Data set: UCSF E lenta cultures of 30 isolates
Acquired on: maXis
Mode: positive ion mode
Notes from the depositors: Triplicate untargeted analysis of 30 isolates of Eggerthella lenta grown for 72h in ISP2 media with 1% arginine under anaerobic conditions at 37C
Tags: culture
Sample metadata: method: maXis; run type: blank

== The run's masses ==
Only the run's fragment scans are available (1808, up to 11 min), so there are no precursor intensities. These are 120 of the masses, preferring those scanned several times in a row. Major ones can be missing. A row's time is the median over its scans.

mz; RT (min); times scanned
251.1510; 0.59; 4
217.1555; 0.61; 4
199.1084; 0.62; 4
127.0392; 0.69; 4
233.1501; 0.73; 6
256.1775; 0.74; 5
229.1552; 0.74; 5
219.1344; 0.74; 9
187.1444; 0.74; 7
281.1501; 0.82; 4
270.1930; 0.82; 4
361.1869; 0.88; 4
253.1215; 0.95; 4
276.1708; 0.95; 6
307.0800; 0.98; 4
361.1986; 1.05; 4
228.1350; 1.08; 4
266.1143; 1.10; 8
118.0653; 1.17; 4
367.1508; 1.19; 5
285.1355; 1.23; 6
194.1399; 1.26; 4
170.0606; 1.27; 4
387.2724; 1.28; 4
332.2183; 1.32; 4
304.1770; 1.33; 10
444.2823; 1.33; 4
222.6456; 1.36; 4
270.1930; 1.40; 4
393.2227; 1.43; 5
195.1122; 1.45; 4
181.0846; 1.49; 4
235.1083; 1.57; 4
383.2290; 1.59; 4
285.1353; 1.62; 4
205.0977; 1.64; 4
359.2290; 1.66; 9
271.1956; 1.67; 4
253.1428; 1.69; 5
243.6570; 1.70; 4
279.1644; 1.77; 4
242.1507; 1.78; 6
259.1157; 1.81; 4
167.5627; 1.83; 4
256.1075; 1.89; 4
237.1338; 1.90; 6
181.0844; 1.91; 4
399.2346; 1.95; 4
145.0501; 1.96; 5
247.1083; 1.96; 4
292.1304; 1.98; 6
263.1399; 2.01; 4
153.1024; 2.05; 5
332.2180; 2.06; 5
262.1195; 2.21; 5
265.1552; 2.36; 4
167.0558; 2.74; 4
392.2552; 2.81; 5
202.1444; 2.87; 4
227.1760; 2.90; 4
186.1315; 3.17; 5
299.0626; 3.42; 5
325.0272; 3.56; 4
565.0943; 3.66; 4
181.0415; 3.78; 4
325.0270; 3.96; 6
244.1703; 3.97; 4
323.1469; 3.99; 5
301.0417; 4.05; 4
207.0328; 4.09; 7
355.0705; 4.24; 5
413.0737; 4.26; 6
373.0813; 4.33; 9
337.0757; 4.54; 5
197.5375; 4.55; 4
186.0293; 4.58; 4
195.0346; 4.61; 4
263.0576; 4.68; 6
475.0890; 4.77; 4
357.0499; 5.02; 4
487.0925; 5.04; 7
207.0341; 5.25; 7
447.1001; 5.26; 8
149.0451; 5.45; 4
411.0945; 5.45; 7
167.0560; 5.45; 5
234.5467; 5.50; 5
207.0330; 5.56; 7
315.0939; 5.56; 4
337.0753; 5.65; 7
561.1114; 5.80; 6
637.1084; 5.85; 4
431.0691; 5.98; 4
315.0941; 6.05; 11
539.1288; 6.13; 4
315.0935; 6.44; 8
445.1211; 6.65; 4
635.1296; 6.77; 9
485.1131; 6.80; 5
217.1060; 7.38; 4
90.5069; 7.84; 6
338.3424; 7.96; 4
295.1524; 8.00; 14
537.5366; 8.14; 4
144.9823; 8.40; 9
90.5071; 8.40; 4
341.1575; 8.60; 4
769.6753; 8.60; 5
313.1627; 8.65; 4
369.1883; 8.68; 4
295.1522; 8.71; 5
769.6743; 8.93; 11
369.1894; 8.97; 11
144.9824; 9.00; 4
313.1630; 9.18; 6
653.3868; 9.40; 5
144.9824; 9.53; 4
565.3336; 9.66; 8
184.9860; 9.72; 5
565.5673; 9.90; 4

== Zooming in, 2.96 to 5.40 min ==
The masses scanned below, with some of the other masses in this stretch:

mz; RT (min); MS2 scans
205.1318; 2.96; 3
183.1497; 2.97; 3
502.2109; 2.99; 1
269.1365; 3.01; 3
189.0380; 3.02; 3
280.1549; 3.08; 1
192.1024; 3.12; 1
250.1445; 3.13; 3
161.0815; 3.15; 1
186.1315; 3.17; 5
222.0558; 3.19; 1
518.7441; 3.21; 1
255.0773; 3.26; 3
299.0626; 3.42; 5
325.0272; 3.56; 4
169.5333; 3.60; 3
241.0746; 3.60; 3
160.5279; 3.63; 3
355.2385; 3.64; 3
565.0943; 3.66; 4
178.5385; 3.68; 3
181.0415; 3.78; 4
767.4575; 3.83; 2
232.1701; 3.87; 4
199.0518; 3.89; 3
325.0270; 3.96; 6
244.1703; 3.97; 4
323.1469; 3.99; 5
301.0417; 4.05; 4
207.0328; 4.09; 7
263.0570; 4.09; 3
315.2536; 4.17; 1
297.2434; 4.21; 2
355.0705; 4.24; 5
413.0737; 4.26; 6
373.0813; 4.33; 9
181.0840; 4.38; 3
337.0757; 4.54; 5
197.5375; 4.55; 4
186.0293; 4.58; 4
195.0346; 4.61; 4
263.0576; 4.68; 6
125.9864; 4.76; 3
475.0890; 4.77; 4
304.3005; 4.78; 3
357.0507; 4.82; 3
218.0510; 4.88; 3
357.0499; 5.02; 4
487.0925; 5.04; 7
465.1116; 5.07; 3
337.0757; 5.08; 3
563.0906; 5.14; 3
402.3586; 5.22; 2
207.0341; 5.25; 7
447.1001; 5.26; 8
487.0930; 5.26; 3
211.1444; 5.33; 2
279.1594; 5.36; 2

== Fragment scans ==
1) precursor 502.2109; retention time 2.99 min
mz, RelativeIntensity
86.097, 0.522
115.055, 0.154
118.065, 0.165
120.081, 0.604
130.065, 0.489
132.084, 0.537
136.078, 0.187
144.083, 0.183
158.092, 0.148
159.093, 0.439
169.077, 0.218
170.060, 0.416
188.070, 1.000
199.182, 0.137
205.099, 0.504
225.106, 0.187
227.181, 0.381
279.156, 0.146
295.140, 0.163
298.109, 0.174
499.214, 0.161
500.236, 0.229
Ion C27H28N5O5+, likely [M+H]+ of C27H27N5O5; structure open. Confidence 0.92. Class: Carboxylic acids and derivatives.
Assigned peaks: 86.097 C5H12N+; 115.055 C9H7+; 118.065 C8H8N+; 120.081 C8H10N+; 130.065 C9H8N+; 158.092 C6H12N3O2+; 169.077 C11H9N2+; 170.060 C11H8NO+; 188.070 C11H10NO2+; 205.099 C11H13N2O2+; 295.140 C13H19N4O4+
Structure candidates for C27H27N5O5 [M+H]+, most likely first: 14% O=C1CCC(C(=O)NC(Cc2c[nH]c3ccccc23)C(=O)NC(Cc2c[nH]c3ccccc23)C(=O)O)N1 (in silico); 86% other

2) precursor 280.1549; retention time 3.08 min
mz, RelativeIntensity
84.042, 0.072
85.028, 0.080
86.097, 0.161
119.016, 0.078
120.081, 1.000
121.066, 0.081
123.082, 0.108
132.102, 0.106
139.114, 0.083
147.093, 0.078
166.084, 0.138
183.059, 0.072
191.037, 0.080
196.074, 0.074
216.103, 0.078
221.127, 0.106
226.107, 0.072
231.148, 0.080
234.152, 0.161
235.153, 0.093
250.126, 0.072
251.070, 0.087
Composition C15H22NO4+; not identified further. Confidence 0.99. Class: Carboxylic acids and derivatives.
Assigned peaks: 85.028 C4H5O2+; 86.097 C5H12N+; 120.081 C8H10N+; 123.082 C8H11O+; 132.102 C6H14NO2+; 216.103 C13H14NO2+; 226.107 C11H16NO4+

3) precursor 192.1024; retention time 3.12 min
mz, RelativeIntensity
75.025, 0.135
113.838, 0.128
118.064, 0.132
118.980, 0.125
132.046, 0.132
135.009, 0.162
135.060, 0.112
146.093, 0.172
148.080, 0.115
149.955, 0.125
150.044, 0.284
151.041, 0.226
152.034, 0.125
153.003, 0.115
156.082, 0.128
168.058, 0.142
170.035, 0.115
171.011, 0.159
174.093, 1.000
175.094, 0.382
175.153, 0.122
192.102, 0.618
Tentative composition C11H14NO2+. Much of the strong signal is not assigned to this ion.

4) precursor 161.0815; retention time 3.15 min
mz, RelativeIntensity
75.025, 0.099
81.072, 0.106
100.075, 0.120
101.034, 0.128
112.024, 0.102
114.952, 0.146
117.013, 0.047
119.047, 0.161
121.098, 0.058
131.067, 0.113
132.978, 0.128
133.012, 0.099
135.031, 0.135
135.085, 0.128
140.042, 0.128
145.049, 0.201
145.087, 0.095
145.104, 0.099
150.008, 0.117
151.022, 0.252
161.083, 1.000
Small ions: 145.087 C7H13O3+. Formula: undetermined. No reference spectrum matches.

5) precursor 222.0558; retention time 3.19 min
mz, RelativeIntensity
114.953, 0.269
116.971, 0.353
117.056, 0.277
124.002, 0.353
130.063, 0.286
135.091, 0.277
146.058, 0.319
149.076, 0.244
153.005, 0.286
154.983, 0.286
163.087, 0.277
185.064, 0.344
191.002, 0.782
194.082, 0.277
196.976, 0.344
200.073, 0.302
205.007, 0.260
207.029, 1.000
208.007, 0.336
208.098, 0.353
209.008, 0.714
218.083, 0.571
Composition C9H13NNaO2S+; not identified further. This ion alone may not settle the call. Much of the strong signal is not assigned to this ion.

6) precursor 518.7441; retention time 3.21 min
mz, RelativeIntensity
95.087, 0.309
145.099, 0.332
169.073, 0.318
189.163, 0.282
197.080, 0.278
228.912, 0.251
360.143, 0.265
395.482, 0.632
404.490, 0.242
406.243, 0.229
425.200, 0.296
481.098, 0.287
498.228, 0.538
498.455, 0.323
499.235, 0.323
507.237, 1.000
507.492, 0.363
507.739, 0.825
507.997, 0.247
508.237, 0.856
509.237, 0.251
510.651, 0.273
Small ions: 95.087 C7H11+. Formula: undetermined. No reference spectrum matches.

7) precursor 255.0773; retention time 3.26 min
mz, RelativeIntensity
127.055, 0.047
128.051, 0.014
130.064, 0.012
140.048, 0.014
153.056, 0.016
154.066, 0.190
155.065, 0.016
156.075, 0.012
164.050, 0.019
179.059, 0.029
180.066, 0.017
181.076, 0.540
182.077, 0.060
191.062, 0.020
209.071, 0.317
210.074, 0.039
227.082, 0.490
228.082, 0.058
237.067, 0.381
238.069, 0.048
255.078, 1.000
Composition C14H11N2O3+; not identified further. Confidence 1.00.
Assigned peaks: 127.055 C10H7+; 154.066 C11H8N+; 181.076 C12H9N2+; 209.071 C13H9N2O+; 227.082 C13H11N2O2+; 237.067 C14H9N2O2+; 255.078 precursor

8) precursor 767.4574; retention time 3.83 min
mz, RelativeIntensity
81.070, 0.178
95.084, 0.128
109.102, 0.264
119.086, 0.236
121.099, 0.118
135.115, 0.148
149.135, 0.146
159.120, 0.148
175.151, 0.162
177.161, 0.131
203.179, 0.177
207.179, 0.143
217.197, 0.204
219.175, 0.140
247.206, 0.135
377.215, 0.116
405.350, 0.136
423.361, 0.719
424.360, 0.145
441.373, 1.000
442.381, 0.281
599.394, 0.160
Composition C41H67O13+; not identified further. Confidence 0.98.
Assigned peaks: 81.070 C6H9+; 109.102 C8H13+; 119.086 C9H11+; 203.179 C15H23+; 217.197 C16H25+; 219.175 C15H23O+; 247.206 C17H27O+; 405.350 C30H45+; 423.361 C30H47O+; 441.373 C30H49O2+; 442.381 C30H50O2+•; 599.394 C36H55O7+

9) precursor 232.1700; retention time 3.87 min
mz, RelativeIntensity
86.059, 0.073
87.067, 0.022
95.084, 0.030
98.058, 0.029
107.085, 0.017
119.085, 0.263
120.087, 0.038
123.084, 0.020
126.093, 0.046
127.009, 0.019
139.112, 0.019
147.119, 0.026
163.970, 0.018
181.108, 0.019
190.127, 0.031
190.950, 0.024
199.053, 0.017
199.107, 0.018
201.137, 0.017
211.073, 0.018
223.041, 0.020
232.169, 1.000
Composition C15H22NO+; not identified further. Confidence 0.93.
Assigned peaks: 86.059 C4H8NO+; 119.085 C9H11+; 139.112 C9H15O+; 232.169 precursor

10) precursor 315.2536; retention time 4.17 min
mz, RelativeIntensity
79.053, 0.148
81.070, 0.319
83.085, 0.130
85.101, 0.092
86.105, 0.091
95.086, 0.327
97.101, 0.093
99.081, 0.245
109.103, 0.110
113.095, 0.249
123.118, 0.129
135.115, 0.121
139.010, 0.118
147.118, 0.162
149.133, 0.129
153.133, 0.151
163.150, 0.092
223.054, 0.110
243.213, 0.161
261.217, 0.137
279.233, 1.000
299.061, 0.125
Composition C18H35O4+; not identified further. Confidence 1.00.
Assigned peaks: 81.070 C6H9+; 83.085 C6H11+; 85.101 C6H13+; 95.086 C7H11+; 97.101 C7H13+; 99.081 C6H11O+; 113.095 C7H13O+; 123.118 C9H15+; 149.133 C11H17+; 279.233 C18H31O2+

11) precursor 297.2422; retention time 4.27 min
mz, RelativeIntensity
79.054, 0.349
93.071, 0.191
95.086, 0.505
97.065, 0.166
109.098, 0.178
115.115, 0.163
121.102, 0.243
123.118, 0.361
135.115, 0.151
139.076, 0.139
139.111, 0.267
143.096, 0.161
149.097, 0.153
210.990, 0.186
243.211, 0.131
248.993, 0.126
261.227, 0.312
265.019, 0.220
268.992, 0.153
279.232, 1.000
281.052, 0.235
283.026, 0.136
Composition C18H33O3+; not identified further. Confidence 0.98.
Assigned peaks: 79.054 C6H7+; 93.071 C7H9+; 95.086 C7H11+; 97.065 C6H9O+; 121.102 C9H13+; 123.118 C9H15+; 139.076 C8H11O2+; 149.097 C10H13O+; 243.211 C18H27+; 279.232 C18H31O2+

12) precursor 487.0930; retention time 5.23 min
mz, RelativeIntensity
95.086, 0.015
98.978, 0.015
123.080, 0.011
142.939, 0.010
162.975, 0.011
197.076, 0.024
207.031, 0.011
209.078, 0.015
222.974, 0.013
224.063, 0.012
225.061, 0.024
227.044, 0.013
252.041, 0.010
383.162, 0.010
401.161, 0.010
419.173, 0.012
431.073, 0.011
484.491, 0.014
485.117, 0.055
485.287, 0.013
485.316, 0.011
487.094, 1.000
Small ions: 95.086 C7H11+. Formula: undetermined. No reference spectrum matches.

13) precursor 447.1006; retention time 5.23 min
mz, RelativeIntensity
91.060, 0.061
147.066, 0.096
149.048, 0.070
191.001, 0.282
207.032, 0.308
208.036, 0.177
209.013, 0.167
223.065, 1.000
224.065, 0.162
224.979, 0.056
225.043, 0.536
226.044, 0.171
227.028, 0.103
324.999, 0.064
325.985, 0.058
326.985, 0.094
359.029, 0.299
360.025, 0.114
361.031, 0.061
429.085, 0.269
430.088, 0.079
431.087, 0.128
Reads as siloxane background ion. Confidence 0.95.

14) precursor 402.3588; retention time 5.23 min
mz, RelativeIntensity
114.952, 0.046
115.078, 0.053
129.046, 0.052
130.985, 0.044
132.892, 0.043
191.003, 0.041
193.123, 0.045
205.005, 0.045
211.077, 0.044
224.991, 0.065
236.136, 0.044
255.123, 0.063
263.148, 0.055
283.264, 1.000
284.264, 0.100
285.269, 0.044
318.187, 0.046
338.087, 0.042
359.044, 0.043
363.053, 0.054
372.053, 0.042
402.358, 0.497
Tentative composition C23H48NO4+. Confidence 0.60.
Assigned peaks: 193.123 C12H17O2+; 283.264 C18H35O2+; 402.358 precursor

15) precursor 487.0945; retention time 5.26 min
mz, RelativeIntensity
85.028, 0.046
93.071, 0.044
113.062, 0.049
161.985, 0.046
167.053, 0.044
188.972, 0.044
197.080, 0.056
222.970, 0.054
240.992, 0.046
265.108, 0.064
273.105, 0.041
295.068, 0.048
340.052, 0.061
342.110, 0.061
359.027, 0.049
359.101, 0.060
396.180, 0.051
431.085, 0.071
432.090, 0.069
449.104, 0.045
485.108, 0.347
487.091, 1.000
Small ions: 93.071 C7H9+, 85.028 C4H5O2+. Formula: undetermined. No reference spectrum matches.

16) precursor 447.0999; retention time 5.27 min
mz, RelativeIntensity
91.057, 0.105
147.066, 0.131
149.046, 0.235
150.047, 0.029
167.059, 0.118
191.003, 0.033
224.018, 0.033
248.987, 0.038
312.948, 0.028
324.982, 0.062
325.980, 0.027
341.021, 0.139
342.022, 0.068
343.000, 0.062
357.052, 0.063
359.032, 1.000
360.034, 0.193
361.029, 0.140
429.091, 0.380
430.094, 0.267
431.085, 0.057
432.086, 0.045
Reads as siloxane background ion. Confidence 0.95.

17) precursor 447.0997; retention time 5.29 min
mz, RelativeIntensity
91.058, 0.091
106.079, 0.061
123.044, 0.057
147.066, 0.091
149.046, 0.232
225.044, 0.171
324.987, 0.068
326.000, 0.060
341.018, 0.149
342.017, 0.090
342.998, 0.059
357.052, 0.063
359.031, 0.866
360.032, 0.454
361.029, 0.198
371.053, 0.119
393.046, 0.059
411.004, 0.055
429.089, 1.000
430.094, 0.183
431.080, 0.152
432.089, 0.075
Reads as siloxane background ion. Confidence 0.95.

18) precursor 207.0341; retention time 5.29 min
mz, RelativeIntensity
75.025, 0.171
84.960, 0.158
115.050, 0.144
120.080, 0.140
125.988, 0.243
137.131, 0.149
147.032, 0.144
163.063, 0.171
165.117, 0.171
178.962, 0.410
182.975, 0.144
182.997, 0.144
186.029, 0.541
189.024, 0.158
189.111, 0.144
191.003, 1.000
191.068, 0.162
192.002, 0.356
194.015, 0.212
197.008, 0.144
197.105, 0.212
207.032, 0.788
Mass differences fit H2O to 189.024. Formula: undetermined. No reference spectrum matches.

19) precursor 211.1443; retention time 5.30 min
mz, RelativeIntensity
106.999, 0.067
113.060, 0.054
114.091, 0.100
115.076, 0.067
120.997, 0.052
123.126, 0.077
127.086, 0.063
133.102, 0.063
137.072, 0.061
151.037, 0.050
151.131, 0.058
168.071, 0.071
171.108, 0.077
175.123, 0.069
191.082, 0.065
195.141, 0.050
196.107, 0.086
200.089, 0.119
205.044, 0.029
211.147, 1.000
Mass differences fit 2 H2O to 175.123. Small ions: 133.102 C10H13+, 115.076 C6H11O2+. Formula: undetermined. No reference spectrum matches.

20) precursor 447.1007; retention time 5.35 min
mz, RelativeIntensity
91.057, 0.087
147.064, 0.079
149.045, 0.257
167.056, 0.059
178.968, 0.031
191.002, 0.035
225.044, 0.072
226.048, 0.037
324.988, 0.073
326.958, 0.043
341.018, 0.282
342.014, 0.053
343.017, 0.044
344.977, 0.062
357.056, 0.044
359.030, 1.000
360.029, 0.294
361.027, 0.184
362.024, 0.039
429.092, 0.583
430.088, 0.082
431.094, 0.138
Reads as siloxane background ion. Confidence 0.95.

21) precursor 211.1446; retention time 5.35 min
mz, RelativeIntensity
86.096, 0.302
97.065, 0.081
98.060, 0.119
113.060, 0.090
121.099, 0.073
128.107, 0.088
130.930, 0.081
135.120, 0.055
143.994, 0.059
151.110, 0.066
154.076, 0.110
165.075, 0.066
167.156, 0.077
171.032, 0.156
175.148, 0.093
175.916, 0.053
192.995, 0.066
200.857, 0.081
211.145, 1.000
Ion C11H19N2O2+, likely [M+H]+ of C11H18N2O2; structure open.

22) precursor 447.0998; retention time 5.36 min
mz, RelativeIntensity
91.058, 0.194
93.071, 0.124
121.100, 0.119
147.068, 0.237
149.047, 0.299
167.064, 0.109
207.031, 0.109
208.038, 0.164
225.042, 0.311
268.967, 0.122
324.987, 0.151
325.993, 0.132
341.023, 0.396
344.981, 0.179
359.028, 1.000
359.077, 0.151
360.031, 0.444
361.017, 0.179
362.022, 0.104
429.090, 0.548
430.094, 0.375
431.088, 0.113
Reads as siloxane background ion. A better scan would help confirm this. Confidence 0.93.

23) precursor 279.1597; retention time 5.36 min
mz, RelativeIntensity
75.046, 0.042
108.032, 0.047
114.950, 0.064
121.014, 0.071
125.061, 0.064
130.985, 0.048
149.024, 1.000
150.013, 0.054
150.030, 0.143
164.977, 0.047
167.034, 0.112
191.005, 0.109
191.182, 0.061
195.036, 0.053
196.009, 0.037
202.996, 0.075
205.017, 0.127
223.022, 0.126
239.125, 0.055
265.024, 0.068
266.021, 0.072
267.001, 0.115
Ion C16H23O4+, likely [M+H]+ of C16H22O4; structure open. Confidence 0.87. Class: Benzene and substituted derivatives.
Assigned peaks: 125.061 C7H9O2+; 149.024 C8H5O3+; 167.034 C8H7O4+
Structure candidates for C16H22O4 [M+H]+, most likely first: 6% Diisobutyl phthalate, CC(C)COC(=O)c1ccccc1C(=O)OCC(C)C; 4% Dibutyl phthalate, CCCCOC(=O)c1ccccc1C(=O)OCCCC; 90% other

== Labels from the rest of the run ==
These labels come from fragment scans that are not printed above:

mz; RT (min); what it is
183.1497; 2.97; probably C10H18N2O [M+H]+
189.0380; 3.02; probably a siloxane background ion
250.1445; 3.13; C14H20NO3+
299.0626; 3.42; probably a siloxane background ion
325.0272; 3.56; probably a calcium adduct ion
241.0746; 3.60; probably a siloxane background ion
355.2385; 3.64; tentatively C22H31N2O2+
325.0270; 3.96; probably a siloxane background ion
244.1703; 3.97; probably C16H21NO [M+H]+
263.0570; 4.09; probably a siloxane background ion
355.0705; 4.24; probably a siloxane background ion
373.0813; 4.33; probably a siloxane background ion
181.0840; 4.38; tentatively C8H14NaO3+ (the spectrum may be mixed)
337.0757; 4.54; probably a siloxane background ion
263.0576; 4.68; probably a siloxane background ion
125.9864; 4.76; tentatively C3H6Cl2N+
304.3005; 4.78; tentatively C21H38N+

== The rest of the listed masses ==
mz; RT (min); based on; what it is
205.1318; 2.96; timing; probably [M+Na]+ of the molecule that gives 183.1497 (C10H18N2O)
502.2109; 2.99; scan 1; probably C27H27N5O5 [M+H]+
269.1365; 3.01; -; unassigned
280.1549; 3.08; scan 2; C15H22NO4+
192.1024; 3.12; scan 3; tentatively C11H14NO2+ (the spectrum may be mixed)
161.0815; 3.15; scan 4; unassigned
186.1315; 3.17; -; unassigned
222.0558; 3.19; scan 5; probably C9H13NNaO2S+ (the spectrum may be mixed)
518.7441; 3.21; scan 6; unassigned
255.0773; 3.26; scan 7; C14H11N2O3+
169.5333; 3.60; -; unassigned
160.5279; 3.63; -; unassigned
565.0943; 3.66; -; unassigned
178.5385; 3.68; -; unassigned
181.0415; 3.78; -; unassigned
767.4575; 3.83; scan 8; C41H67O13+
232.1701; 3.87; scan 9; C15H22NO+
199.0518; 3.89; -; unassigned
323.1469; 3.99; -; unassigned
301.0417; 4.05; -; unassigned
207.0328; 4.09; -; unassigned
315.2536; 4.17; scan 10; C18H35O4+
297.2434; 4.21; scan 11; C18H33O3+
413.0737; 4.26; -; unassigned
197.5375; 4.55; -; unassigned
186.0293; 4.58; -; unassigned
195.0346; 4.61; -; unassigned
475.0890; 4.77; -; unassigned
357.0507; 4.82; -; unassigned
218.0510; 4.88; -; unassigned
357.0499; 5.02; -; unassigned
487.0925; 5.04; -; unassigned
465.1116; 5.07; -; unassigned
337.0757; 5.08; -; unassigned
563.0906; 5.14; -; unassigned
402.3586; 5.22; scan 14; tentatively C23H48NO4+
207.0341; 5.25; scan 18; unassigned
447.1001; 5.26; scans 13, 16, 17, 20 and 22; probably a siloxane background ion
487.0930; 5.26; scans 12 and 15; unassigned
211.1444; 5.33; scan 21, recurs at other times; probably C11H18N2O2 [M+H]+ (perhaps background, or a peak's tail)
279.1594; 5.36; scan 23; probably C16H22O4 [M+H]+

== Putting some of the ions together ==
- At 2.97 min, 2 masses probably come from one molecule, C10H18N2O: 183.1497 [M+H]+ and 205.1318 [M+Na]+.